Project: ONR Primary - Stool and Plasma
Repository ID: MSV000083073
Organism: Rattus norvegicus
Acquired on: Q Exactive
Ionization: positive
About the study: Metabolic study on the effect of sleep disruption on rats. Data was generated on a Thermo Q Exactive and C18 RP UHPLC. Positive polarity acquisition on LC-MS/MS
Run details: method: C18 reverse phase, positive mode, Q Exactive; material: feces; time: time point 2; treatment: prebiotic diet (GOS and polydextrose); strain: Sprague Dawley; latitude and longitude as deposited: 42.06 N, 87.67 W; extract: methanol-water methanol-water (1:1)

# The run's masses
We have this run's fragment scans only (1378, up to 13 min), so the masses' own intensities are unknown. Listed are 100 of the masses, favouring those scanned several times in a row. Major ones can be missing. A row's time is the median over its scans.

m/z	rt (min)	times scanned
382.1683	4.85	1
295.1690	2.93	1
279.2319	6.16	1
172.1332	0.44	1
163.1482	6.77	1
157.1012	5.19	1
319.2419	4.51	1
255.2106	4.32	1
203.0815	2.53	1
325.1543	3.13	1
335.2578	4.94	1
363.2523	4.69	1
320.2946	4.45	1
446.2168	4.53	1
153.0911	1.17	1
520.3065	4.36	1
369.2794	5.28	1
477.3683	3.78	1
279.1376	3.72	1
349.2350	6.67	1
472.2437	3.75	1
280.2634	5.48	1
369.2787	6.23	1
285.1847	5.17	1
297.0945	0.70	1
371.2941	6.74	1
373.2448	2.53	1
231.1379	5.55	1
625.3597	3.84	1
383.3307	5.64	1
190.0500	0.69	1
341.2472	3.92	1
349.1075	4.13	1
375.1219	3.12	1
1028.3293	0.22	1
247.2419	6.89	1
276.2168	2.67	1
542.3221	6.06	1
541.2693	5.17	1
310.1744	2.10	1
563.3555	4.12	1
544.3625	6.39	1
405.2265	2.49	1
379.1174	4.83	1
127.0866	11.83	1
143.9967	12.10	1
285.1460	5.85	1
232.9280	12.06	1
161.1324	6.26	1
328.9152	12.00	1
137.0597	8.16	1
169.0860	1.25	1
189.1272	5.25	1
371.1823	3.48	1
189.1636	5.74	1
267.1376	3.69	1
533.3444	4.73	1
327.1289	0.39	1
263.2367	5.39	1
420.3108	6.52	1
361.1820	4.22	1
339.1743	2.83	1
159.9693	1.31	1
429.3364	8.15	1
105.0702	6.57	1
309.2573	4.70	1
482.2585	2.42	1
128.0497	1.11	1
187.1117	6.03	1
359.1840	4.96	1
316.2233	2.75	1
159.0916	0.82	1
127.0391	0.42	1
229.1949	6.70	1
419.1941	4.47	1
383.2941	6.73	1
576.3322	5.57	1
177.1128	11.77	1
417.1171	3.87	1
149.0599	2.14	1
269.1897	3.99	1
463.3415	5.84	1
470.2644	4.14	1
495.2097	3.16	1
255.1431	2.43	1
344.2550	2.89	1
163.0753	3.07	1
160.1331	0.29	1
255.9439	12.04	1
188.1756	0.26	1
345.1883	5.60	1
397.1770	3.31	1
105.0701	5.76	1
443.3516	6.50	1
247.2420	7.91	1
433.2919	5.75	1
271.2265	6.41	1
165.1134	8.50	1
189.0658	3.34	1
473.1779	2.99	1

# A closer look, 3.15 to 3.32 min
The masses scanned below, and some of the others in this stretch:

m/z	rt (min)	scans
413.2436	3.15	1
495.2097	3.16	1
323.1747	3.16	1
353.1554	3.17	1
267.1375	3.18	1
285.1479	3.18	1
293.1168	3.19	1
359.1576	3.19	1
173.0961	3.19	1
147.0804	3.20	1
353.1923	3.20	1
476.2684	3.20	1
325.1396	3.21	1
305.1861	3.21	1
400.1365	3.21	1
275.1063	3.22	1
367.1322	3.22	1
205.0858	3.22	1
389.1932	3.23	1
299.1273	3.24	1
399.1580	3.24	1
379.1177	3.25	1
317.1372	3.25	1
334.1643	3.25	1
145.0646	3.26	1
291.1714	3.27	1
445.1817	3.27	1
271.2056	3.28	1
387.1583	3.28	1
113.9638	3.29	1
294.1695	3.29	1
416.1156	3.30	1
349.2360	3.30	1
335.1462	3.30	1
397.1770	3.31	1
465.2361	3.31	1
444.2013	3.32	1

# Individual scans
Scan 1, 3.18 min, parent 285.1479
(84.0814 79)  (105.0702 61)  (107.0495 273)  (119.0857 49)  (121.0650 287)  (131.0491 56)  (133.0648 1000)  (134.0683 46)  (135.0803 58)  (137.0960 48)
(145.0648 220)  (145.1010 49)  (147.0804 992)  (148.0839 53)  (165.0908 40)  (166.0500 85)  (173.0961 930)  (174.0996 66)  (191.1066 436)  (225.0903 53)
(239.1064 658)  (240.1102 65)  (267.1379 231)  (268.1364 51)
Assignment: The ion is C18H21O3+. Confidence 1.00.
Fragment ions:
  105.0702: C8H9+ (loss of C10H12O3)
  107.0495: C7H7O+ (loss of C11H14O2)
  119.0857: C9H11+ (loss of C9H10O3)
  121.0650: C8H9O+ (loss of C10H12O2)
  131.0491: C9H7O+ (loss of C9H14O2)
  133.0648: C9H9O+ (loss of C9H12O2)
  135.0803: C9H11O+ (loss of C9H10O2)
  137.0960: C9H13O+ (loss of C9H8O2)
  145.0648: C10H9O+ (loss of C8H12O2)
  145.1010: C11H13+ (loss of C7H8O3)
  147.0804: C10H11O+ (loss of C8H10O2)
  165.0908: C10H13O2+ (loss of C8H8O)
  173.0961: C12H13O+ (loss of C6H8O2)
  191.1066: C12H15O2+ (loss of C6H6O)
  239.1064: C16H15O2+ (loss of C2H6O)
  267.1379: C18H19O2+ (loss of H2O)

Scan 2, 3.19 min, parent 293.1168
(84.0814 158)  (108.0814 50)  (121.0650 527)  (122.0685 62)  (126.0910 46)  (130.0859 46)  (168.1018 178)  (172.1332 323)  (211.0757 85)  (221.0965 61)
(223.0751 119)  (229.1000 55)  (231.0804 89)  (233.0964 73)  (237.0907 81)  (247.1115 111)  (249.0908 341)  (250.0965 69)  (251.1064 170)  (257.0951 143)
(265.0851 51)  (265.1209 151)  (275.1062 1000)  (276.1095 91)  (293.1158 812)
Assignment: Losses from the precursor: H2O to 275.1062, 2 H2O to 257.0951, C2H2O to 251.1064, CH2O2 to 247.1115. By mass alone: 172.1332 C9H18NO2+, 121.0650 C8H9O+, 108.0814 C7H10N+, 84.0814 C5H10N+. Candidate ion formulas, none certain: C11H21N2O5S+ 0.17. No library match.

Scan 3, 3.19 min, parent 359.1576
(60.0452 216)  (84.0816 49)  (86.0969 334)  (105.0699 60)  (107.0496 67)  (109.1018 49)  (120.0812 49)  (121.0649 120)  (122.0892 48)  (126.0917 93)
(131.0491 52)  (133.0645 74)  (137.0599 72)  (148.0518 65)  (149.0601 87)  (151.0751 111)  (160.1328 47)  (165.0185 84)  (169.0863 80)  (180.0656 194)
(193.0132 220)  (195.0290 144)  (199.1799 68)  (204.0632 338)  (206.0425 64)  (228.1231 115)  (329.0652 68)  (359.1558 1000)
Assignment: By mass alone: 169.0863 C9H13O3+, 126.0917 C7H12NO+, 121.0649 C8H9O+, 120.0812 C8H10N+, 109.1018 C8H13+, 107.0496 C7H7O+, 105.0699 C8H9+, 86.0969 C5H12N+. Candidate ion formulas, none certain: C12H28N2O8P+ 0.39; C17H24N2NaO5+ 0.09. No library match.

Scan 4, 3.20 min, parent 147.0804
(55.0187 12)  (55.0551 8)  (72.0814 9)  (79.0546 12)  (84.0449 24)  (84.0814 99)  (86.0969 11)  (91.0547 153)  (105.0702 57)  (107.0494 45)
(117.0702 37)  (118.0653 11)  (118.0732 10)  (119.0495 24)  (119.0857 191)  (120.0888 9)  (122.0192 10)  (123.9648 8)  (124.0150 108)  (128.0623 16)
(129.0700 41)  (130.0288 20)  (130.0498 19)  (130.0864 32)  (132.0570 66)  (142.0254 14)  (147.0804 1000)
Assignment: Losses from the precursor: H2O to 129.0700, CO to 119.0857, CH2O to 117.0702, C2H2O to 105.0702. By mass alone: 129.0700 C10H9+, 119.0857 C9H11+, 118.0653 C8H8N+, 117.0702 C9H9+, 107.0494 C7H7O+, 105.0702 C8H9+, 91.0547 C7H7+, 86.0969 C5H12N+, 84.0814 C5H10N+, 79.0546 C6H7+. Formula: undetermined. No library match.

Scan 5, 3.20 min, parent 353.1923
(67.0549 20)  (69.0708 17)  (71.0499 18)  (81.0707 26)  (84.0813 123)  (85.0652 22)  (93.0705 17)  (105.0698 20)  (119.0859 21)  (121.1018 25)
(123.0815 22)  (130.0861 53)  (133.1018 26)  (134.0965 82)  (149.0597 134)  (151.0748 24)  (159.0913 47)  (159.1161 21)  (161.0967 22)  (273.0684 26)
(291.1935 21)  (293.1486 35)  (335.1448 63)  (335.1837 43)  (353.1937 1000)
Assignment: By mass alone: 134.0965 C9H12N+, 133.1018 C10H13+, 130.0861 C6H12NO2+, 121.1018 C9H13+, 119.0859 C9H11+, 105.0698 C8H9+, 93.0705 C7H9+, 85.0652 C5H9O+, 84.0813 C5H10N+. Candidate ion formulas, none certain: C15H33N2O3S2+ 0.17. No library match.

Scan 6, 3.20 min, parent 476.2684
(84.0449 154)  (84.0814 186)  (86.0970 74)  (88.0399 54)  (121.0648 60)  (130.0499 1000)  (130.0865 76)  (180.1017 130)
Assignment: By mass alone: 130.0865 C6H12NO2+, 130.0499 C5H8NO3+, 121.0648 C8H9O+, 88.0399 C3H6NO2+, 86.0970 C5H12N+, 84.0814 C5H10N+, 84.0449 C4H6NO+. Formula: undetermined. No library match.

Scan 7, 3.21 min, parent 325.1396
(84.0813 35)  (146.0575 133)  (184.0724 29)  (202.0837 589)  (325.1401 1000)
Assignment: By mass alone: 84.0813 C5H10N+. Candidate ion formulas, none certain: C15H21N2O6+ 0.43. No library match.

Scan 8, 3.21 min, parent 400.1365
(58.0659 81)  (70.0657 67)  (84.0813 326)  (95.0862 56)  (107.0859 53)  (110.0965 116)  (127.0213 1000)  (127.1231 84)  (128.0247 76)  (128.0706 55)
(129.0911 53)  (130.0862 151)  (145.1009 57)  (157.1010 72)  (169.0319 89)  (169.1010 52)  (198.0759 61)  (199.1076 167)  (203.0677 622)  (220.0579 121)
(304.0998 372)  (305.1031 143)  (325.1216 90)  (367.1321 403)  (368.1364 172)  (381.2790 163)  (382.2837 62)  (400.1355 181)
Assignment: By mass alone: 169.1010 C13H13+, 157.1010 C12H13+, 145.1009 C11H13+, 130.0862 C6H12NO2+, 129.0911 C7H13O2+, 128.0706 C6H10NO2+, 127.1231 C7H15N2+, 110.0965 C7H12N+, 107.0859 C8H11+, 95.0862 C7H11+, 84.0813 C5H10N+, 70.0657 C4H8N+. Formula: undetermined. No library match.

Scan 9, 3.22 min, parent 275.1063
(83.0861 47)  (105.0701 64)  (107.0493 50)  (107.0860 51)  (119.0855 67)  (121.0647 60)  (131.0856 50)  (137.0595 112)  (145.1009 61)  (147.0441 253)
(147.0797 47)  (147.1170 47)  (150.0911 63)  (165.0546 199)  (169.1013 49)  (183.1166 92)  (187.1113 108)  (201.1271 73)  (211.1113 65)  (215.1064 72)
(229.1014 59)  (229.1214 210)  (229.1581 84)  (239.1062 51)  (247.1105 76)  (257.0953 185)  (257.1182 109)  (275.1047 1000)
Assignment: Probably not a sample metabolite as such: calcium adduct ion, CaC10H22N3OCl+. Confidence 0.53.

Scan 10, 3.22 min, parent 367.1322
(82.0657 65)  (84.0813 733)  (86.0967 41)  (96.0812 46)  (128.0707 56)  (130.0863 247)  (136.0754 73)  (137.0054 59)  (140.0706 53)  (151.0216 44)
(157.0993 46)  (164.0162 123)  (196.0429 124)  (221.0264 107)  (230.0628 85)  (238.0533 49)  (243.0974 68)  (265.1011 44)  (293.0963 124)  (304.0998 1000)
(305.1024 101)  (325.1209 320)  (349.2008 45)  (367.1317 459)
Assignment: Candidate ion formulas, none certain: C17H23N2O5S+ 0.85. The first would be C17H22N2O5S as [M+H]+. Under C17H23N2O5S+: assigned product ions: 325.1209 C15H21N2O4S+, 304.0998 C16H18NO3S+, 293.0963 C14H17N2O3S+, 265.1011 C13H17N2O2S+, 243.0974 C10H15N2O5+, 238.0533 C11H12NO3S+, 230.0628 C13H12NOS+, 221.0264 C11H9O3S+, 196.0429 C9H10NO2S+, 164.0162 C8H6NOS+, 151.0216 C8H7OS+, 140.0706 C7H10NO2+, 137.0054 C7H5OS+, 136.0754 C8H10NO+, 130.0863 C6H12NO2+, 128.0707 C6H10NO2+, 96.0812 C6H10N+, 86.0967 C5H12N+, 84.0813 C5H10N+, 82.0657 C5H8N+. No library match.

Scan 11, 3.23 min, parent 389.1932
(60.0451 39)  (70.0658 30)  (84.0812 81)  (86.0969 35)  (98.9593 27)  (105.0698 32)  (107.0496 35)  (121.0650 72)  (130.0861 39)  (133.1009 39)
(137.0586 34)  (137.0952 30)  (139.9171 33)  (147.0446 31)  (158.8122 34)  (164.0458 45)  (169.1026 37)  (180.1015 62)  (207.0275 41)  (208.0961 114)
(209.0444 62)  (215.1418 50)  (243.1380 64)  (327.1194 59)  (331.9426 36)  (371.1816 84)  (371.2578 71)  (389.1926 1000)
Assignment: By mass alone: 133.1009 C10H13+, 130.0861 C6H12NO2+, 121.0650 C8H9O+, 107.0496 C7H7O+, 105.0698 C8H9+, 86.0969 C5H12N+, 84.0812 C5H10N+, 70.0658 C4H8N+. Formula: undetermined. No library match.

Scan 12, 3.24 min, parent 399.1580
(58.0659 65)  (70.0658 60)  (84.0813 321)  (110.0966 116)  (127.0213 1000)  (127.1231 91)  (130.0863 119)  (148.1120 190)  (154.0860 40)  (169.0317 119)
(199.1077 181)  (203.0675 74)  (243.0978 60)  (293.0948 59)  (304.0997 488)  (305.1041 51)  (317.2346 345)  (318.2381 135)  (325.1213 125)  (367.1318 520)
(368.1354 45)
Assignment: Losses from the precursor: CH4O to 367.1318. By mass alone: 148.1120 C10H14N+, 130.0863 C6H12NO2+, 127.1231 C7H15N2+, 110.0966 C7H12N+, 84.0813 C5H10N+, 70.0658 C4H8N+. Candidate ion formulas, none certain: C18H27N2O6S+ 0.44. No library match.

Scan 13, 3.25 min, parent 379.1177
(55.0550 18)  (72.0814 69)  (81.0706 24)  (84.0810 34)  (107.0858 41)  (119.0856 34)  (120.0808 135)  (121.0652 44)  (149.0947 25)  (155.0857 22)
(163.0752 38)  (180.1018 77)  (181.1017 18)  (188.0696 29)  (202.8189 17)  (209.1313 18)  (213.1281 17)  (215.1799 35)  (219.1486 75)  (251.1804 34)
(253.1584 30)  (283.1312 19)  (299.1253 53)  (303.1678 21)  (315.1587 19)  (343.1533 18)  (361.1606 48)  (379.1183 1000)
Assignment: By mass alone: 155.0857 C12H11+, 121.0652 C8H9O+, 120.0808 C8H10N+, 119.0856 C9H11+, 107.0858 C8H11+, 84.0810 C5H10N+, 72.0814 C4H10N+. Formula: undetermined. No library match.

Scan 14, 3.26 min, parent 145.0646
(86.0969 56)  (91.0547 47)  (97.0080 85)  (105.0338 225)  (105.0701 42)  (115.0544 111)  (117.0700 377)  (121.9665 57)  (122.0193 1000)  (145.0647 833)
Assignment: The ion is C10H9O+.

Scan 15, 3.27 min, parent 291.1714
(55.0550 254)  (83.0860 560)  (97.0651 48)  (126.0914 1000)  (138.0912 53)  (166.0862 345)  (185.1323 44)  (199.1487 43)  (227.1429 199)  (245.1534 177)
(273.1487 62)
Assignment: Tentative composition C19H24NaO+. Another ion of the same compound would help confirm this. Much of the strong signal is not assigned to this ion.

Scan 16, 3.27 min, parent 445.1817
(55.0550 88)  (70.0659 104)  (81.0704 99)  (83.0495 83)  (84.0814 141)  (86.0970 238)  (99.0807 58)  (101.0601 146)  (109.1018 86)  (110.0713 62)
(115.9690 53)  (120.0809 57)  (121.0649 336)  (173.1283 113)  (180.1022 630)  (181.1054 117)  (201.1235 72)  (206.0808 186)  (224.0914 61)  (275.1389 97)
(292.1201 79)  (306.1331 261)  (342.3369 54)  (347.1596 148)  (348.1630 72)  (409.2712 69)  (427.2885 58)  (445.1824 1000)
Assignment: By mass alone: 121.0649 C8H9O+, 120.0809 C8H10N+, 110.0713 C5H8N3+, 109.1018 C8H13+, 101.0601 C5H9O2+, 99.0807 C6H11O+, 86.0970 C5H12N+, 84.0814 C5H10N+, 83.0495 C5H7O+, 81.0704 C6H9+. Candidate ion formulas, none certain: C19H29N2O10+ 0.47. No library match.

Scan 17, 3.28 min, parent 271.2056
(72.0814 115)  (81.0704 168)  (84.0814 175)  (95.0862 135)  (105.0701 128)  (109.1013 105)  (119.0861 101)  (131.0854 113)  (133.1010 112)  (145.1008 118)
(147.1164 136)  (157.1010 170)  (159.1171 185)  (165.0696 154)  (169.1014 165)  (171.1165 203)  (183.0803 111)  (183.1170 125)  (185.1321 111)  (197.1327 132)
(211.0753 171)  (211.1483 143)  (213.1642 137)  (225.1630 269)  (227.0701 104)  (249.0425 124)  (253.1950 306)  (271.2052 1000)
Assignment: Losses from the precursor: H2O to 253.1950, C2H6O to 225.1630. By mass alone: 171.1165 C13H15+, 169.1014 C13H13+, 159.1171 C12H15+, 157.1010 C12H13+, 145.1008 C11H13+, 133.1010 C10H13+, 131.0854 C10H11+, 119.0861 C9H11+, 109.1013 C8H13+, 105.0701 C8H9+, 95.0862 C7H11+, 81.0704 C6H9+. Formula: undetermined. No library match.

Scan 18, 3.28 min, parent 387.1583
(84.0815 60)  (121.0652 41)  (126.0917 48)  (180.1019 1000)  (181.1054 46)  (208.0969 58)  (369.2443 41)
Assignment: Tentative composition C17H27N2O6S+. A better scan would help confirm this. Confidence 0.80.
Fragment ions:
  84.0815: C5H10N+
  121.0652: C8H9O+
  126.0917: C7H12NO+
  180.1019: C10H14NO2+
  208.0969: C11H14NO3+ (loss of C6H13NO3S)

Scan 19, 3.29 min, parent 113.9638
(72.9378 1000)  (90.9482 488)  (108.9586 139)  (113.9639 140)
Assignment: Probably not a sample metabolite as such: iron adduct ion, FeC2H4NO+. Confidence 0.97.

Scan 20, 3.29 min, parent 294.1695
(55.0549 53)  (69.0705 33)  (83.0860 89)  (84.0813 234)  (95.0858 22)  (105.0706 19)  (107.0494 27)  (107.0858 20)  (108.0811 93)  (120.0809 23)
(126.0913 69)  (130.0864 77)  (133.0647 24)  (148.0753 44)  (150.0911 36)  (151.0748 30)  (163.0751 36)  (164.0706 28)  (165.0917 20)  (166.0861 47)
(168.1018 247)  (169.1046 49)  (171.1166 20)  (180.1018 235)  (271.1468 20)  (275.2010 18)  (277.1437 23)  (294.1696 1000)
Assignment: The ion is C16H24NO4+. Confidence 0.99.
Fragment ions:
  55.0549: C4H7+
  69.0705: C5H9+
  83.0860: C6H11+
  84.0813: C5H10N+
  95.0858: C7H11+ (loss of C9H13NO4)
  105.0706: C8H9+ (loss of C8H15NO4)
  107.0494: C7H7O+ (loss of C9H17NO3)
  107.0858: C8H11+ (loss of C8H13NO4)
  108.0811: C7H10N+ (loss of C9H14O4)
  120.0809: C8H10N+ (loss of C8H14O4)
  126.0913: C7H12NO+ (loss of C9H12O3)
  130.0864: C6H12NO2+ (loss of C10H12O2)
  133.0647: C9H9O+ (loss of C7H15NO3)
  148.0753: C9H10NO+ (loss of C7H14O3)
  150.0911: C9H12NO+ (loss of C7H12O3)
  151.0748: C9H11O2+ (loss of C7H13NO2)
  163.0751: C10H11O2+ (loss of C6H13NO2)
  164.0706: C9H10NO2+ (loss of C7H14O2)
  165.0917: C10H13O2+ (loss of C6H11NO2)
  166.0861: C9H12NO2+ (loss of C7H12O2)
  168.1018: C9H14NO2+ (loss of C7H10O2)
  171.1166: C13H15+ (loss of C3H9NO4)
  180.1018: C10H14NO2+ (loss of C6H10O2)
  277.1437: C16H21O4+ (loss of NH3)
  294.1696: C16H24NO4+ (precursor)

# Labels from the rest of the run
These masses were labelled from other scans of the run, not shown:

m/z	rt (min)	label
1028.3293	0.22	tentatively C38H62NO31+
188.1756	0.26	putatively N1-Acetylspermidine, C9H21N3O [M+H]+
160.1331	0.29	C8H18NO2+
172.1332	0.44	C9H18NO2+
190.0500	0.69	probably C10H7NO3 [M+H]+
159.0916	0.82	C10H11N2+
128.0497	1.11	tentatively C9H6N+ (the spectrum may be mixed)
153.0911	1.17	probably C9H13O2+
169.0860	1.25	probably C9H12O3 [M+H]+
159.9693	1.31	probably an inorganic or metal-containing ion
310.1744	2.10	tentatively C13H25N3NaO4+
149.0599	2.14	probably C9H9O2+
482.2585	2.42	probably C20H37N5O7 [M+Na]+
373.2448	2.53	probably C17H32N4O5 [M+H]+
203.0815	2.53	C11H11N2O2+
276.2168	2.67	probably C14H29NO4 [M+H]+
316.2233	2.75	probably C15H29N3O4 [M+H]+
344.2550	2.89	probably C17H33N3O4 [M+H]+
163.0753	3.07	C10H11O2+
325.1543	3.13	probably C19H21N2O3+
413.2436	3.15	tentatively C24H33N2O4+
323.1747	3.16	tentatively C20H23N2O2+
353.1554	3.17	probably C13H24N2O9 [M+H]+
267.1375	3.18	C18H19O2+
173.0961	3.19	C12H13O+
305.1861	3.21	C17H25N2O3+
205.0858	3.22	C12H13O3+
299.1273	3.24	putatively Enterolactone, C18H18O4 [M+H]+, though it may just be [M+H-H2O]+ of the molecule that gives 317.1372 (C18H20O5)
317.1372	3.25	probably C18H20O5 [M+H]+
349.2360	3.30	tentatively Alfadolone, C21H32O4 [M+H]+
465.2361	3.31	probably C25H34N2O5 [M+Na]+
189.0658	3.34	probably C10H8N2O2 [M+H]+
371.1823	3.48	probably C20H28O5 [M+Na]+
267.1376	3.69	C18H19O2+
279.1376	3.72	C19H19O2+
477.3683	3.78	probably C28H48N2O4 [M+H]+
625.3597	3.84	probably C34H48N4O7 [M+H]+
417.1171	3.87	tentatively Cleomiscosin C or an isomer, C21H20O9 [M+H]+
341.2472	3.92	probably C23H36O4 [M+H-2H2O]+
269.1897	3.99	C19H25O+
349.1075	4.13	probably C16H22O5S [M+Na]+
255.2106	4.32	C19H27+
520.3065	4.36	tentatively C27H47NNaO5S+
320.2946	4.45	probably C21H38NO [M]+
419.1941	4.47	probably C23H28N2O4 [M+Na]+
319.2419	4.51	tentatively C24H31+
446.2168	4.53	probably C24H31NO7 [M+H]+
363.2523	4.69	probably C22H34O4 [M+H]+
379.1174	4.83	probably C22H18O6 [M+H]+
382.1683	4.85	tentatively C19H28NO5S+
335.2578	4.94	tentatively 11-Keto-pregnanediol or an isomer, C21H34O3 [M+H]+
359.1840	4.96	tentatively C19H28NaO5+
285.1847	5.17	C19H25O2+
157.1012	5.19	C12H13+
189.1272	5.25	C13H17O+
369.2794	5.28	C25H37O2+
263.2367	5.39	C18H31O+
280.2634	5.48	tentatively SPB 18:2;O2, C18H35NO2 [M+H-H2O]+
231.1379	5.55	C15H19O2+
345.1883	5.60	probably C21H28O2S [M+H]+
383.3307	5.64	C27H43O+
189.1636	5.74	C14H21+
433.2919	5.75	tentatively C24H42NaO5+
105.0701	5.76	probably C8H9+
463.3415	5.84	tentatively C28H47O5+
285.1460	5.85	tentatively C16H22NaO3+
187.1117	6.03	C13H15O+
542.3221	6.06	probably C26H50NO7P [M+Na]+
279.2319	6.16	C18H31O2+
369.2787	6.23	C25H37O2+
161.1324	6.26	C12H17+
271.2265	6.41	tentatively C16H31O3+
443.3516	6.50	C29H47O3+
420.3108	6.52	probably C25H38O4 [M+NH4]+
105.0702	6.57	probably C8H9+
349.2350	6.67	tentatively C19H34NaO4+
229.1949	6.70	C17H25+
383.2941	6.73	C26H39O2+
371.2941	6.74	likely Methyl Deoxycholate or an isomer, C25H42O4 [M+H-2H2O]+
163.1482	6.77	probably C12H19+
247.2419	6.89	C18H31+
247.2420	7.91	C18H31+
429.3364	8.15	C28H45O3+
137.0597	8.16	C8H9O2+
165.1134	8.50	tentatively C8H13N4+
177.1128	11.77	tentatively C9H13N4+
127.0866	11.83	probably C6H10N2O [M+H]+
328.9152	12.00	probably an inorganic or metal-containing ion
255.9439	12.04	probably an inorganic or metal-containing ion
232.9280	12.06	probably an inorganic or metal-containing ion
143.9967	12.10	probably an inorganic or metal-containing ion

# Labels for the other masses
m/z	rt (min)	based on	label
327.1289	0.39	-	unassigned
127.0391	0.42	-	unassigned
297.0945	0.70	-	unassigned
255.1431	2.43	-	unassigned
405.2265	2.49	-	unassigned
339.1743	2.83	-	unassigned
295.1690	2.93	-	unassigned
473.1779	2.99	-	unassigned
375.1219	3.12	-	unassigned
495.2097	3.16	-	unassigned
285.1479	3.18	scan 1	C18H21O3+
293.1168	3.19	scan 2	unassigned
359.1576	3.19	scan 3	unassigned
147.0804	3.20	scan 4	unassigned
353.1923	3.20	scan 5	unassigned
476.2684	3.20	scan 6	unassigned
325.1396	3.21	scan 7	unassigned
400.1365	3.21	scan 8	unassigned
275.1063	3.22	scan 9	probably a calcium adduct ion
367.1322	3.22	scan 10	unassigned
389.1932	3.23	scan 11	unassigned
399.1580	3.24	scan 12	unassigned
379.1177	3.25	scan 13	unassigned
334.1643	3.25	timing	probably [M+NH4]+ of the molecule that gives 317.1372 (C18H20O5)
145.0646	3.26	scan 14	probably C10H9O+
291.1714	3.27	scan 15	tentatively C19H24NaO+ (the spectrum may be mixed)
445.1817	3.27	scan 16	unassigned
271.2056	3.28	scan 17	unassigned
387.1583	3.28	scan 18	tentatively C17H27N2O6S+
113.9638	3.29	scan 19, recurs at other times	probably an iron adduct ion (perhaps background, or a peak's tail)
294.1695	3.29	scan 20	C16H24NO4+
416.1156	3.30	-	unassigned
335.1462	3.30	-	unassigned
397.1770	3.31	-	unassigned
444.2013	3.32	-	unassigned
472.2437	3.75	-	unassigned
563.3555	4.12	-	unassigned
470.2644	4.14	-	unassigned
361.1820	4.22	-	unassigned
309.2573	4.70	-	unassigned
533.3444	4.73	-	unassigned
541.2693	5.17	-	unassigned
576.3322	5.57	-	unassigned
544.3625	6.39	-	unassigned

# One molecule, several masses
- At 3.25 min, 2 masses probably come from one molecule, C18H20O5: 317.1372 [M+H]+ and 334.1643 [M+NH4]+.